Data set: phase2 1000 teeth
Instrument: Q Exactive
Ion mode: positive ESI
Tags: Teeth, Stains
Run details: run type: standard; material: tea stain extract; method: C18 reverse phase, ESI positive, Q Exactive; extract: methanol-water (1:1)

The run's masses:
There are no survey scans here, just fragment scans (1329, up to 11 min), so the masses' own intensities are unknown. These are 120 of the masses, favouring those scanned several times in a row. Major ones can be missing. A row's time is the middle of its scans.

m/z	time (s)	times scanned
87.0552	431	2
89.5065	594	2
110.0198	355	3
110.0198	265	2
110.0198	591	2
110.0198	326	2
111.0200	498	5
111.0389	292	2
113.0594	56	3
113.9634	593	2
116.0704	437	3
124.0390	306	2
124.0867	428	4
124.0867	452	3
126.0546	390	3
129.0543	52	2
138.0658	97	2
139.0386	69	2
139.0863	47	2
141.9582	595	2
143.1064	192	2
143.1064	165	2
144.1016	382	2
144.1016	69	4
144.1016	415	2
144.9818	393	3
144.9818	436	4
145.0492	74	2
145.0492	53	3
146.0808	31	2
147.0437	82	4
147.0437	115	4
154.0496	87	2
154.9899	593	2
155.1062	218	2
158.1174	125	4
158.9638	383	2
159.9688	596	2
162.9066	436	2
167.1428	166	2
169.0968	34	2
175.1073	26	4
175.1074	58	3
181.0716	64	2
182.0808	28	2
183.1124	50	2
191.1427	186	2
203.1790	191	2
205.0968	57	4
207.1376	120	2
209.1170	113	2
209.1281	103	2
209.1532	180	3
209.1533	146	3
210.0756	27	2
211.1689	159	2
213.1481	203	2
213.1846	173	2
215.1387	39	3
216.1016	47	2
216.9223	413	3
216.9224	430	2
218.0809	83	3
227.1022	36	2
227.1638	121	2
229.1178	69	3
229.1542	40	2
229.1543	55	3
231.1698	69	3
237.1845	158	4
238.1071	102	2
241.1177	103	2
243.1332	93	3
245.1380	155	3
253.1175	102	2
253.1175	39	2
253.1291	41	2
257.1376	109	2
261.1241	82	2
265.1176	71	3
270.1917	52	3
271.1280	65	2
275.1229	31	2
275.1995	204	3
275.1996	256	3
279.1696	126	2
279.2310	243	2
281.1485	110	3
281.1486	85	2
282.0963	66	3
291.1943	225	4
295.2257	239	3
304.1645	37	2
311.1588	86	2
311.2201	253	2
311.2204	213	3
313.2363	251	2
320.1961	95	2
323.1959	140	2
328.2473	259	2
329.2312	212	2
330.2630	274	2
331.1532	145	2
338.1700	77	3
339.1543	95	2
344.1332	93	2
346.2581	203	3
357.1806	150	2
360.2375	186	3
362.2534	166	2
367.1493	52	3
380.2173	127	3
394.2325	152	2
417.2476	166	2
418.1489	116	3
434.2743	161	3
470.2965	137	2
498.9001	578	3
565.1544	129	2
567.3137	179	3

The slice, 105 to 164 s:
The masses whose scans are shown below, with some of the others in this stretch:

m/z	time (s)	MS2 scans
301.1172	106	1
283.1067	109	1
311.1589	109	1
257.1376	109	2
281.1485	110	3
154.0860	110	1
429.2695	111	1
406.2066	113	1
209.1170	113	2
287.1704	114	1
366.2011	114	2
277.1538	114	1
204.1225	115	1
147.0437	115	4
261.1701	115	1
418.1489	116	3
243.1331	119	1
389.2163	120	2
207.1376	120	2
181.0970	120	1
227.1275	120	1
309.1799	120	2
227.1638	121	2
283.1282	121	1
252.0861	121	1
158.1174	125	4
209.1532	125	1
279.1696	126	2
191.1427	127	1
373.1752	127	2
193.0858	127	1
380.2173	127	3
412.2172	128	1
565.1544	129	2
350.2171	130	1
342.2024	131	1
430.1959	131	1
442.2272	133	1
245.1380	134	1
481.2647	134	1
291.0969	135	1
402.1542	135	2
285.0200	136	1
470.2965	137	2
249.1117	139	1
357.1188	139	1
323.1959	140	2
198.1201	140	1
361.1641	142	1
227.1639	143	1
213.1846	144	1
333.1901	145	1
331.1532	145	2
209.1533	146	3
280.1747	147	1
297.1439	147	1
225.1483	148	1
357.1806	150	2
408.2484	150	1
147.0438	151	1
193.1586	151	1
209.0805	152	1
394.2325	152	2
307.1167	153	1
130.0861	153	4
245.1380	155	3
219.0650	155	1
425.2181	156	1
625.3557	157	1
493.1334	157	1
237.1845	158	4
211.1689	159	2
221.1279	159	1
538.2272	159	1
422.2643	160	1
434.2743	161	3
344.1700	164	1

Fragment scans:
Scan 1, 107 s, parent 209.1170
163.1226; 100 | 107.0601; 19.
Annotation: Ion formula probably C12H17O3+. A better scan would help confirm this. Much of the strong signal is not assigned to this ion.

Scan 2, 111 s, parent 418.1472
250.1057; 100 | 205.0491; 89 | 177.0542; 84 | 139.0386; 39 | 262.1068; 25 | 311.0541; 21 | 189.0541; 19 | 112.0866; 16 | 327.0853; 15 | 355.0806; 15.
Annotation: Formula candidates: C15H25N5O7P+, score 0.12. Fragments with one fitting formula: 139.0386 C7H7O3+, 112.0866 C5H10N3+.

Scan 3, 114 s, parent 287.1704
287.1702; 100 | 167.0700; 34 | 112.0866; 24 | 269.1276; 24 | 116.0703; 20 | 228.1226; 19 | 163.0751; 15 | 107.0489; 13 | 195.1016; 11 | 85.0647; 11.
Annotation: Ion C12H23N4O4+, likely [M+H]+ of C12H22N4O4; structure open. Likely class: Carboxylic acids and derivatives.
Assigned peaks:
- 85.0647: C5H9O+
- 107.0489: C7H7O+
- 112.0866: C5H10N3+
- 116.0703: C5H10NO2+
- 163.0751: C10H11O2+
- 167.0700: C9H11O3+
- 228.1226: C11H18NO4+
- 287.1702: precursor

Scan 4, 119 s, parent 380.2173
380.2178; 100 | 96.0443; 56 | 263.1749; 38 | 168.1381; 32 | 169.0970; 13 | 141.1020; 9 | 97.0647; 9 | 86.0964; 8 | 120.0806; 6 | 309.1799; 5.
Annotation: Ion formula probably C19H30N3O5+.
Assigned peaks:
- 86.0964: C5H12N+
- 96.0443: C5H6NO+
- 97.0647: C6H9O+
- 120.0806: C8H10N+
- 141.1020: C7H13N2O+
- 168.1381: C10H18NO+
- 169.0970: C8H13N2O2+
- 263.1749: C15H23N2O2+
- 309.1799: C16H25N2O4+
- 380.2178: precursor

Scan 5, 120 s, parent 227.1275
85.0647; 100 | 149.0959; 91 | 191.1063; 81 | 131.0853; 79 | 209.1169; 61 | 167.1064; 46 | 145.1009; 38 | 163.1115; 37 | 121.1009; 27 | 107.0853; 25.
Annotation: Likely 12-hydroxyjasmonic acid, O=C(O)CC1CCC(=O)C1CC=CCCO (C12H18O4, [M+H]+). Likely class: Fatty Acyls.
Possible structures for C12H18O4 [M+H]+ (probability):
- 12-hydroxyjasmonic acid, O=C(O)CC1CCC(=O)C1CC=CCCO (86%)
- 5-[2-(5-acetyloxolan-2-yl)ethyl]oxolan-2-one, CC(=O)C1CCC(CCC2CCC(=O)O2)O1 (3%)
- something else (11%)
Assigned peaks:
- 85.0647: C5H9O+ from *CC=CCCO
- 107.0853: C8H11+
- 121.1009: C9H13+
- 131.0853: C10H11+
- 145.1009: C11H13+
- 149.0959: C10H13O+
- 163.1115: C11H15O+
- 167.1064: C10H15O2+ from *C1CCC(=O)C1CC=CCCO
- 191.1063: C12H15O2+
- 209.1169: C12H17O3+

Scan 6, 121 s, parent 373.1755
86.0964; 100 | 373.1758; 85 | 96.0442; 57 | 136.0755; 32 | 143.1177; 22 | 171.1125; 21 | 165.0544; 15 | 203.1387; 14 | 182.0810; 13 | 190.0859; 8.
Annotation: Formula candidates: C20H25N2O5+, score 0.53. The first would be C20H24N2O5 as [M+H]+. If C20H25N2O5+: assigned ions: 203.1387 C9H19N2O3+, 190.0859 C11H12NO2+, 182.0810 C9H12NO3+, 171.1125 C8H15N2O2+, 165.0544 C9H9O3+, 143.1177 C7H15N2O+, 136.0755 C8H10NO+, 96.0442 C5H6NO+, 86.0964 C5H12N+.

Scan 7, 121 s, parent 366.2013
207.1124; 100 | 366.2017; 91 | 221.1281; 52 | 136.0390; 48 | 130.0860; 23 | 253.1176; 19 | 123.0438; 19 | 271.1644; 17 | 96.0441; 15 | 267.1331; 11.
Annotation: Ion formula probably C18H28N3O5+.
Assigned peaks:
- 96.0441: C5H6NO+
- 123.0438: C7H7O2+
- 130.0860: C6H12NO2+
- 136.0390: C7H6NO2+
- 207.1124: C11H15N2O2+
- 221.1281: C12H17N2O2+
- 253.1176: C12H17N2O4+
- 267.1331: C13H19N2O4+
- 271.1644: C13H23N2O4+
- 366.2017: precursor

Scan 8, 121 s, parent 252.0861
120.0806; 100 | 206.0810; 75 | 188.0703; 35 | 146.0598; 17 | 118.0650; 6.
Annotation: Likely n-carboxyacetyl-d-phenylalanine, O=C(O)CC(=O)NC(Cc1ccccc1)C(=O)O (C12H13NO5, [M+H]+). Likely class: Carboxylic acids and derivatives.
Possible structures for C12H13NO5 [M+H]+ (probability):
- n-carboxyacetyl-d-phenylalanine, O=C(O)CC(=O)NC(Cc1ccccc1)C(=O)O (75%)
- something else (25%)
Assigned peaks:
- 118.0650: C8H8N+
- 120.0806: C8H10N+ phenylalanine immonium
- 146.0598: C9H8NO+
- 188.0703: C11H10NO2+
- 206.0810: C11H12NO3+

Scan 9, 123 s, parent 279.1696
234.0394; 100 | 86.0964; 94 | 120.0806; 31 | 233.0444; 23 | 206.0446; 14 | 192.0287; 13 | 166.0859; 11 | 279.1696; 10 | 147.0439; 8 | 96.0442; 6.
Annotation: Composition C15H23N2O3+; not identified further.

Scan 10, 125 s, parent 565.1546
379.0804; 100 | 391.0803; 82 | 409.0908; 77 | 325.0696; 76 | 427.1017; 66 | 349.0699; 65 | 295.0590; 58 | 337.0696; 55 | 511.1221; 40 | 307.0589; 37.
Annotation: Composition C26H29O14+; not identified further. Likely class: Flavonoids.
Assigned peaks:
- 295.0590: C17H11O5+
- 307.0589: C18H11O5+
- 325.0696: C18H13O6+
- 337.0696: C19H13O6+
- 427.1017: C22H19O9+
- 511.1221: C26H23O11+

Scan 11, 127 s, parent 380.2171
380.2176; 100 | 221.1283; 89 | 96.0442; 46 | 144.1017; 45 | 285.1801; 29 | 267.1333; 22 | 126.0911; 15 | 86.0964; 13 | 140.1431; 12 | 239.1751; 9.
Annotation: Ion formula probably C19H30N3O5+.
Assigned peaks:
- 86.0964: C5H12N+
- 96.0442: C5H6NO+
- 126.0911: C7H12NO+
- 140.1431: C9H18N+
- 144.1017: C7H14NO2+
- 221.1283: C12H17N2O2+
- 239.1751: C13H23N2O2+
- 267.1333: C13H19N2O4+
- 285.1801: C14H25N2O4+
- 380.2176: precursor

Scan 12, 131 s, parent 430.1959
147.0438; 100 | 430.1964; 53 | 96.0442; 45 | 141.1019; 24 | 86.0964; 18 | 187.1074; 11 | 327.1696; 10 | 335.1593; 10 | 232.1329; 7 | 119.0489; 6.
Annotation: Ion formula probably C22H28N3O6+.
Assigned peaks:
- 86.0964: C5H12N+
- 96.0442: C5H6NO+
- 119.0489: C8H7O+
- 141.1019: C7H13N2O+
- 147.0438: C9H7O2+
- 187.1074: C8H15N2O3+
- 232.1329: C14H18NO2+
- 327.1696: C19H23N2O3+
- 335.1593: C17H23N2O5+
- 430.1964: precursor

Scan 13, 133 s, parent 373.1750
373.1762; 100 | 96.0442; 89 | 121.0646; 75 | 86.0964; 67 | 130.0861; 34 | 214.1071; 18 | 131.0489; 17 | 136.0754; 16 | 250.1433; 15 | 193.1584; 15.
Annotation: Ion C20H25N2O5+, likely [M+H]+ of C20H24N2O5; structure open.
Assigned peaks:
- 86.0964: C5H12N+
- 96.0442: C5H6NO+
- 121.0646: C8H9O+
- 130.0861: C6H12NO2+
- 131.0489: C9H7O+
- 136.0754: C8H10NO+
- 193.1584: C13H21O+
- 214.1071: C10H16NO4+
- 250.1433: C14H20NO3+
- 373.1762: precursor

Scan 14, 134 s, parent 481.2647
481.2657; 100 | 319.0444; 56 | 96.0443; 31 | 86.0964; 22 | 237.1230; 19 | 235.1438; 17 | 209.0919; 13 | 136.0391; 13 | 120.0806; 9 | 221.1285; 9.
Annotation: Fragments with one fitting formula: 120.0806 C8H10N+, 96.0443 C5H6NO+, 86.0964 C5H12N+.

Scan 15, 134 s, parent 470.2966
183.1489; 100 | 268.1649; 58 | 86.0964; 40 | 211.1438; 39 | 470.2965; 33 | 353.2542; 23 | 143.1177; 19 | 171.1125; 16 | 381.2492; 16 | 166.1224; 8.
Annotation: Tentatively CC(C)CC(NC(=O)CNC(=O)C(CC(C)C)NC(=O)C1CCCN1)C(=O)NC(C)C(=O)O or a related isomer (C22H39N5O6, [M+H]+). Likely class: Polypeptides.
Possible structures for C22H39N5O6 [M+H]+ (probability):
- CC(C)CC(NC(=O)CNC(=O)C(CC(C)C)NC(=O)C1CCCN1)C(=O)NC(C)C(=O)O (31%)
- CCC(C)C(NC(=O)CNC(=O)C(CC(C)C)NC(=O)C1CCCN1)C(=O)NC(C)C(=O)O (in silico) (3%)
- something else (66%)
Assigned peaks:
- 86.0964: C5H12N+
- 143.1177: C7H15N2O+
- 166.1224: C10H16NO+
- 171.1125: C8H15N2O2+
- 183.1489: C10H19N2O+
- 211.1438: C11H19N2O2+
- 268.1649: C13H22N3O3+
- 353.2542: C18H33N4O3+
- 381.2492: C19H33N4O4+
- 470.2965: precursor

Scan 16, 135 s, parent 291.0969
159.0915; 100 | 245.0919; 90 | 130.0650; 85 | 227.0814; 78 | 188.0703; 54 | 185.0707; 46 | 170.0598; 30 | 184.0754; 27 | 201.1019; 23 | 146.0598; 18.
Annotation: [M+H]+ of C14H14N2O5; best candidate, uncertain: Malonyltryptophan, O=C(O)CC(=O)NC(Cc1c[nH]c2ccccc12)C(=O)O. Likely class: Carboxylic acids and derivatives.
Possible structures for C14H14N2O5 [M+H]+ (probability):
- Malonyltryptophan, O=C(O)CC(=O)NC(Cc1c[nH]c2ccccc12)C(=O)O (68%)
- something else (32%)
Assigned peaks:
- 130.0650: C9H8N+
- 146.0598: C9H8NO+
- 159.0915: C10H11N2+
- 170.0598: C11H8NO+
- 184.0754: C12H10NO+
- 185.0707: C11H9N2O+
- 188.0703: C11H10NO2+
- 201.1019: C12H13N2O+
- 227.0814: C13H11N2O2+
- 245.0919: C13H13N2O3+

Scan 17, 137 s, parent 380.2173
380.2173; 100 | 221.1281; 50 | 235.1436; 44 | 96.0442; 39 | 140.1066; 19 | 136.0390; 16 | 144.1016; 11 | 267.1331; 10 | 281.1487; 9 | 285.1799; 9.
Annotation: Ion formula probably C19H30N3O5+. A better scan would help confirm this.
Assigned peaks:
- 96.0442: C5H6NO+
- 136.0390: C7H6NO2+
- 140.1066: C8H14NO+
- 144.1016: C7H14NO2+
- 221.1281: C12H17N2O2+
- 235.1436: C13H19N2O2+
- 267.1331: C13H19N2O4+
- 281.1487: C14H21N2O4+
- 285.1799: C14H25N2O4+
- 380.2173: precursor

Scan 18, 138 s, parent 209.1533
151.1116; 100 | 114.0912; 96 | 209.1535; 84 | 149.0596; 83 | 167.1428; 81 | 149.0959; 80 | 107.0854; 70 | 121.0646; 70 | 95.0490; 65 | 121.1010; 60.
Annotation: Ion C13H21O2+, likely [M+H]+ of C13H20O2; structure open.
Assigned peaks:
- 95.0490: C6H7O+
- 107.0854: C8H11+
- 121.0646: C8H9O+
- 121.1010: C9H13+
- 149.0959: C10H13O+
- 151.1116: C10H15O+
- 167.1428: C11H19O+
- 209.1535: precursor

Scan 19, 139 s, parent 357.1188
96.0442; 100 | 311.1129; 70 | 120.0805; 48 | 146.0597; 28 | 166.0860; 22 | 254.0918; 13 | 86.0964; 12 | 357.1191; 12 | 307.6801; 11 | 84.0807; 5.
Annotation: Ion formula probably C17H17N4O5+.
Assigned peaks:
- 84.0807: C5H10N+
- 96.0442: C5H6NO+
- 120.0805: C8H10N+
- 146.0597: C9H8NO+
- 166.0860: C9H12NO2+
- 254.0918: C14H12N3O2+
- 311.1129: C16H15N4O3+
- 357.1191: precursor

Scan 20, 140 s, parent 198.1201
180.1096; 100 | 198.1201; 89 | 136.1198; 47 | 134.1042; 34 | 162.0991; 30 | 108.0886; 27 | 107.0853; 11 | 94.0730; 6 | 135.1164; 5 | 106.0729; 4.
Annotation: Composition C11H17O3+; not identified further. What was isolated is the M+1 isotope of that ion.

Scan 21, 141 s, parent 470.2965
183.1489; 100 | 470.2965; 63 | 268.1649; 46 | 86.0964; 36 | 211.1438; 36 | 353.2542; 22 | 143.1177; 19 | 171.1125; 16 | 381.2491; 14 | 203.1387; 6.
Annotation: Tentatively CC(C)CC(NC(=O)CNC(=O)C(CC(C)C)NC(=O)C1CCCN1)C(=O)NC(C)C(=O)O or a related isomer (C22H39N5O6, [M+H]+).
Possible structures for C22H39N5O6 [M+H]+ (probability):
- CC(C)CC(NC(=O)CNC(=O)C(CC(C)C)NC(=O)C1CCCN1)C(=O)NC(C)C(=O)O (31%)
- CCC(C)C(NC(=O)CNC(=O)C(CC(C)C)NC(=O)C1CCCN1)C(=O)NC(C)C(=O)O (in silico) (3%)
- something else (66%)
Assigned peaks:
- 86.0964: C5H12N+
- 143.1177: C7H15N2O+
- 171.1125: C8H15N2O2+
- 183.1489: C10H19N2O+
- 203.1387: C9H19N2O3+
- 211.1438: C11H19N2O2+
- 268.1649: C13H22N3O3+
- 353.2542: C18H33N4O3+
- 381.2491: C19H33N4O4+
- 470.2965: precursor

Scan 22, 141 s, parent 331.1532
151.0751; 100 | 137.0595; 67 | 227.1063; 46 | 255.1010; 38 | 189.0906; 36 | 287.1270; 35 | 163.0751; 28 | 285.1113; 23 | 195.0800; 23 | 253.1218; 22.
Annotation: Composition C19H23O5+; not identified further.
Assigned peaks:
- 137.0595: C8H9O2+
- 151.0751: C9H11O2+
- 163.0751: C10H11O2+
- 189.0906: C12H13O2+
- 195.0800: C14H11O+
- 227.1063: C15H15O2+
- 253.1218: C17H17O2+
- 255.1010: C16H15O3+
- 285.1113: C17H17O4+
- 287.1270: C17H19O4+

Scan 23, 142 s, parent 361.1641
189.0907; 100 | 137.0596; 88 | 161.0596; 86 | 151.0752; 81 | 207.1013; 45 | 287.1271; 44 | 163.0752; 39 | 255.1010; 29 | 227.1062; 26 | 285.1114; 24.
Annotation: Fragments with one fitting formula: 151.0752 C9H11O2+, 137.0596 C8H9O2+.

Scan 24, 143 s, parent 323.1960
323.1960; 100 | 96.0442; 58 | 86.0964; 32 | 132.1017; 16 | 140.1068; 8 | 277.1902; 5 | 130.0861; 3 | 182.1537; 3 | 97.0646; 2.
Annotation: Composition C17H27N2O4+; not identified further. Likely class: Carboxylic acids and derivatives.
Assigned peaks:
- 86.0964: C5H12N+
- 96.0442: C5H6NO+
- 97.0646: C6H9O+
- 130.0861: C6H12NO2+
- 132.1017: C6H14NO2+
- 140.1068: C8H14NO+
- 182.1537: C11H20NO+
- 277.1902: C16H25N2O2+
- 323.1960: precursor

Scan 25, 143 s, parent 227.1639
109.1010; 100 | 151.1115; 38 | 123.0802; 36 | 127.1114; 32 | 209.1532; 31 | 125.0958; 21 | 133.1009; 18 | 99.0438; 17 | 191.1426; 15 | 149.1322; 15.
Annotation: Ion C13H23O3+, likely [M+H]+ of C13H22O3; structure open.
Possible structures for C13H22O3 [M+H]+ (probability):
- 6,6-dimethyl-2,5,10-undecanetrione, CC(=O)CCCC(C)(C)C(=O)CCC(C)=O (19%)
- something else (81%)
Assigned peaks:
- 99.0438: C5H7O2+
- 109.1010: C8H13+
- 123.0802: C8H11O+
- 125.0958: C8H13O+
- 127.1114: C8H15O+
- 133.1009: C10H13+
- 149.1322: C11H17+
- 151.1115: C10H15O+
- 191.1426: C13H19O+
- 209.1532: C13H21O2+

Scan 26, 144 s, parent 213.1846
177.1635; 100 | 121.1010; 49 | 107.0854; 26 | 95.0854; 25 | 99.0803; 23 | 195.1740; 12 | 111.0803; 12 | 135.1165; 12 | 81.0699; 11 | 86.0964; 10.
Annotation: Losses from the precursor: H2O to 195.1740, 2 H2O to 177.1635. Fragments with one fitting formula: 111.0803 C7H11O+, 99.0803 C6H11O+, 95.0854 C7H11+, 81.0699 C6H9+.

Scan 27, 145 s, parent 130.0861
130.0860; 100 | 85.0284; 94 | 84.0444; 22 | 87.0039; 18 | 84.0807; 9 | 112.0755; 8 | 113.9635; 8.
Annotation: Composition C6H12NO2+; not identified further. May be an in-source fragment.
Assigned peaks:
- 84.0444: C4H6NO+
- 84.0807: C5H10N+
- 85.0284: C4H5O2+
- 112.0755: C6H10NO+
- 130.0860: precursor

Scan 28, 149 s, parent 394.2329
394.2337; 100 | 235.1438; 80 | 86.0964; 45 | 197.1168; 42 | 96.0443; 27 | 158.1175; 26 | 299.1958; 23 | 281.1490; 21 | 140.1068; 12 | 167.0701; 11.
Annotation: Ion C20H32N3O5+, likely [M+H]+ of C20H31N3O5; structure open.
Possible structures for C20H31N3O5 [M+H]+ (probability):
- Val-Tyr-Ile, CCC(C)C(NC(=O)C(Cc1ccc(O)cc1)NC(=O)C(N)C(C)C)C(=O)O (6%)
- Tyr-Val-Leu, CC(C)CC(NC(=O)C(NC(=O)C(N)Cc1ccc(O)cc1)C(C)C)C(=O)O (5%)
- something else (89%)
Assigned peaks:
- 86.0964: C5H12N+
- 96.0443: C5H6NO+
- 140.1068: C8H14NO+
- 158.1175: C8H16NO2+
- 167.0701: C9H11O3+
- 197.1168: C11H17O3+
- 235.1438: C13H19N2O2+
- 281.1490: C14H21N2O4+
- 299.1958: C15H27N2O4+
- 394.2337: precursor

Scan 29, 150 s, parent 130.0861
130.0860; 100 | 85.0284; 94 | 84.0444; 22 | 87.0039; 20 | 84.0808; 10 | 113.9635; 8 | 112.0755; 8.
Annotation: Composition C6H12NO2+; not identified further. May be an in-source fragment.
Assigned peaks:
- 84.0444: C4H6NO+
- 84.0808: C5H10N+
- 85.0284: C4H5O2+
- 112.0755: C6H10NO+
- 130.0860: precursor

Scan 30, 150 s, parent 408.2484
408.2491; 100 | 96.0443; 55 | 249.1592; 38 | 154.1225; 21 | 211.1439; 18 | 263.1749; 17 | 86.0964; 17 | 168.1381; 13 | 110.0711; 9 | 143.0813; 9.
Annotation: Ion C21H34N3O5+, likely [M+H]+ of C21H33N3O5; structure open.
Possible structures for C21H33N3O5 [M+H]+ (probability):
- Ile-Tyr-Leu, CCC(C)C(N)C(=O)NC(Cc1ccc(O)cc1)C(=O)NC(CC(C)C)C(=O)O (5%)
- Leu-Tyr-Ile, CCC(C)C(NC(=O)C(Cc1ccc(O)cc1)NC(=O)C(N)CC(C)C)C(=O)O (5%)
- Leu-Tyr-Leu, CC(C)CC(N)C(=O)NC(Cc1ccc(O)cc1)C(=O)NC(CC(C)C)C(=O)O (4%)
- CC(C)CC(NC(=O)C(NC(=O)C(N)Cc1ccc(O)cc1)C(C)(C)C)C(=O)O (4%)
- Ile-Tyr-Ile, CCC(C)C(N)C(=O)NC(Cc1ccc(O)cc1)C(=O)NC(C(=O)O)C(C)CC (4%)
- something else (78%)
Assigned peaks:
- 86.0964: C5H12N+
- 96.0443: C5H6NO+
- 110.0711: C5H8N3+
- 143.0813: C6H11N2O2+
- 154.1225: C9H16NO+
- 168.1381: C10H18NO+
- 211.1439: C11H19N2O2+
- 249.1592: C14H21N2O2+
- 263.1749: C15H23N2O2+
- 408.2491: precursor

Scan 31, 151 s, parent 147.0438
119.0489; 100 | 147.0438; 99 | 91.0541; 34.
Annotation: Composition C9H7O2+; not identified further.
Assigned peaks:
- 91.0541: C7H7+
- 119.0489: C8H7O+
- 147.0438: precursor

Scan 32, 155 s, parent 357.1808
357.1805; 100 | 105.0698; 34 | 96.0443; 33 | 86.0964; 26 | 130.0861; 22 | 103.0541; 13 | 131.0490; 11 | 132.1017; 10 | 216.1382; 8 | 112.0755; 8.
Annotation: Ion formula probably C20H25N2O4+. A better scan would help confirm this.
Assigned peaks:
- 86.0964: C5H12N+
- 96.0443: C5H6NO+
- 103.0541: C8H7+
- 105.0698: C8H9+
- 112.0755: C6H10NO+
- 130.0861: C6H12NO2+
- 131.0490: C9H7O+
- 132.1017: C6H14NO2+
- 216.1382: C14H18NO+
- 357.1805: precursor

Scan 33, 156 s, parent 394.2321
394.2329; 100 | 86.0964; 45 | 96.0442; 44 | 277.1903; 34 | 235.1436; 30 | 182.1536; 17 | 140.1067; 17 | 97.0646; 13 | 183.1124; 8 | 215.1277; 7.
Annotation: Ion formula probably C20H32N3O5+. A better scan would help confirm this.
Assigned peaks:
- 86.0964: C5H12N+
- 96.0442: C5H6NO+
- 97.0646: C6H9O+
- 140.1067: C8H14NO+
- 182.1536: C11H20NO+
- 183.1124: C9H15N2O2+
- 215.1277: C11H19O4+
- 235.1436: C13H19N2O2+
- 277.1903: C16H25N2O2+
- 394.2329: precursor

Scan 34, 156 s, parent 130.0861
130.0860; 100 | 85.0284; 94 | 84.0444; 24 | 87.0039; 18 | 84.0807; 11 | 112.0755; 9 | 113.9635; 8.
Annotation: Composition C6H12NO2+; not identified further.
Assigned peaks:
- 84.0444: C4H6NO+
- 84.0807: C5H10N+
- 85.0284: C4H5O2+
- 112.0755: C6H10NO+
- 130.0860: precursor

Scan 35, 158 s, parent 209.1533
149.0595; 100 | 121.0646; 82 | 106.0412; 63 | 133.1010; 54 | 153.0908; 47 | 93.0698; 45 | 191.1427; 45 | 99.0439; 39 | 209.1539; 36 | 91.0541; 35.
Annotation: This mass peaks at the same time as that of scan 25, and the two masses fit one molecule, C13H22O3, as [M+H]+ there and [M+H-H2O]+ here. The ion is then C13H21O2+.
Possible structures for C13H20O2 [M+H]+ (probability):
- CC(=O)C=CC12OC1(C)CCCC2(C)C (10%)
- hydroxy-beta-ionone, CC(=O)C=CC1=C(C)CC(O)CC1(C)C (6%)
- something else (84%)
Assigned peaks:
- 91.0541: C7H7+
- 93.0698: C7H9+
- 99.0439: C5H7O2+
- 106.0412: C7H6O+•
- 121.0646: C8H9O+
- 133.1010: C10H13+
- 153.0908: C9H13O2+
- 191.1427: C13H19O+
- 209.1539: precursor

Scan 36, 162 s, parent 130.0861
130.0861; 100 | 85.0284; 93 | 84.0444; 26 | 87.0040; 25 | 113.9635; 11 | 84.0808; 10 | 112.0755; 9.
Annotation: Composition C6H12NO2+; not identified further.
Assigned peaks:
- 84.0444: C4H6NO+
- 84.0808: C5H10N+
- 85.0284: C4H5O2+
- 112.0755: C6H10NO+
- 130.0861: precursor

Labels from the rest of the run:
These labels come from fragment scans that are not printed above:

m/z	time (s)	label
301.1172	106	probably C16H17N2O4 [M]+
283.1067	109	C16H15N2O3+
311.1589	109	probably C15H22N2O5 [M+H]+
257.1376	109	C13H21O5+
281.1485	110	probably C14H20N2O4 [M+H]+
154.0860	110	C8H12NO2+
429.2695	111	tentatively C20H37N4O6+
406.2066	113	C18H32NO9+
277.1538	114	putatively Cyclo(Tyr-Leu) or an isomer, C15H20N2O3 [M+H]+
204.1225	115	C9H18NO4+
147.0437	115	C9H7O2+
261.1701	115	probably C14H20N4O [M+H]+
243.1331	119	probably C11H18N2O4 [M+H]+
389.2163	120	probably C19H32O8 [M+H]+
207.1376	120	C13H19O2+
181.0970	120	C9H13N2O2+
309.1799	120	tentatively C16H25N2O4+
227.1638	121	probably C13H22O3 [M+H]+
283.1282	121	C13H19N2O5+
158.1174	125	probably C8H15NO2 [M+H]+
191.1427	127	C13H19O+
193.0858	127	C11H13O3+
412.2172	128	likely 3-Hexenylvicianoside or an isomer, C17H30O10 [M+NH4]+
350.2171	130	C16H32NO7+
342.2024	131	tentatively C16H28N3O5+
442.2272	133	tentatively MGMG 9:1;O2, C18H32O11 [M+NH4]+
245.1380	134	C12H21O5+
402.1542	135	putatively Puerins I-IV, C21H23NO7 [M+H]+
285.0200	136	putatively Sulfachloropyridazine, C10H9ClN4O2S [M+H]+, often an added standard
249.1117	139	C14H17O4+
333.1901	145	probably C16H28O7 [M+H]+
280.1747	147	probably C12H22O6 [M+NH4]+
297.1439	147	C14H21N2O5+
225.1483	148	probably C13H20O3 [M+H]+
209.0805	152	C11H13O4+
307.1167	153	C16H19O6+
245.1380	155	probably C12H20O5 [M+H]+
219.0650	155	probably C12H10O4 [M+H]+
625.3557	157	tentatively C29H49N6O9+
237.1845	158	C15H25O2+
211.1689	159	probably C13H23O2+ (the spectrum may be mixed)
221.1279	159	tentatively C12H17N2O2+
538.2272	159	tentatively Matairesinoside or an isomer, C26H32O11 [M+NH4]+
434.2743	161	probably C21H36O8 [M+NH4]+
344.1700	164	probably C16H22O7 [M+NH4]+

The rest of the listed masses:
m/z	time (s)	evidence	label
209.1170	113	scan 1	tentatively C12H17O3+ (the spectrum may be mixed)
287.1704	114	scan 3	probably C12H22N4O4 [M+H]+
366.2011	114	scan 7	tentatively C18H28N3O5+
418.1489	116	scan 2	unassigned
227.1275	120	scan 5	likely 12-hydroxyjasmonic acid, C12H18O4 [M+H]+
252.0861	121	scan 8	likely n-carboxyacetyl-d-phenylalanine, C12H13NO5 [M+H]+
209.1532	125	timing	probably [M+H-H2O]+ of the molecule that gives 227.1638 (C13H22O3)
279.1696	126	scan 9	probably C15H23N2O3+
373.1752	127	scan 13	probably C20H24N2O5 [M+H]+
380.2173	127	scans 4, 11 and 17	tentatively C19H30N3O5+
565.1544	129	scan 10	C26H29O14+
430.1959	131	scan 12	tentatively C22H28N3O6+
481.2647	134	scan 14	unassigned
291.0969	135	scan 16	tentatively Malonyltryptophan, C14H14N2O5 [M+H]+
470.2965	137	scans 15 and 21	tentatively CC(C)CC(NC(=O)CNC(=O)C(CC(C)C)NC(=O)C1CCCN1)C(=O)NC(C)C(=O)O or an isomer, C22H39N5O6 [M+H]+
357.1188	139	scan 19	tentatively C17H17N4O5+
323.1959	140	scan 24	C17H27N2O4+
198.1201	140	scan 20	perhaps an isotope peak of C11H17O3+
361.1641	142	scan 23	unassigned
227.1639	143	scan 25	probably C13H22O3 [M+H]+
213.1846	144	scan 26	unassigned
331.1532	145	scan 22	C19H23O5+
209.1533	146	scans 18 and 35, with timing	probably [M+H-H2O]+ of the molecule that gives 227.1639 (C13H22O3)
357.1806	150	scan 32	tentatively C20H25N2O4+
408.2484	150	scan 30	probably C21H33N3O5 [M+H]+
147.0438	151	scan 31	C9H7O2+
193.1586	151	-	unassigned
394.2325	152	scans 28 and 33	probably C20H31N3O5 [M+H]+
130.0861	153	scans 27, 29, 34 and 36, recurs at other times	C6H12NO2+ (perhaps background, or a peak's tail)
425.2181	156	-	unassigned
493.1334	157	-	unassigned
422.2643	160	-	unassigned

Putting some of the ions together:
- At 121 s, 2 masses probably come from one molecule, C13H22O3: 227.1638 [M+H]+ and 209.1532 [M+H-H2O]+.
- At 143 s, 2 masses probably come from one molecule, C13H22O3: 227.1639 [M+H]+ and 209.1533 [M+H-H2O]+.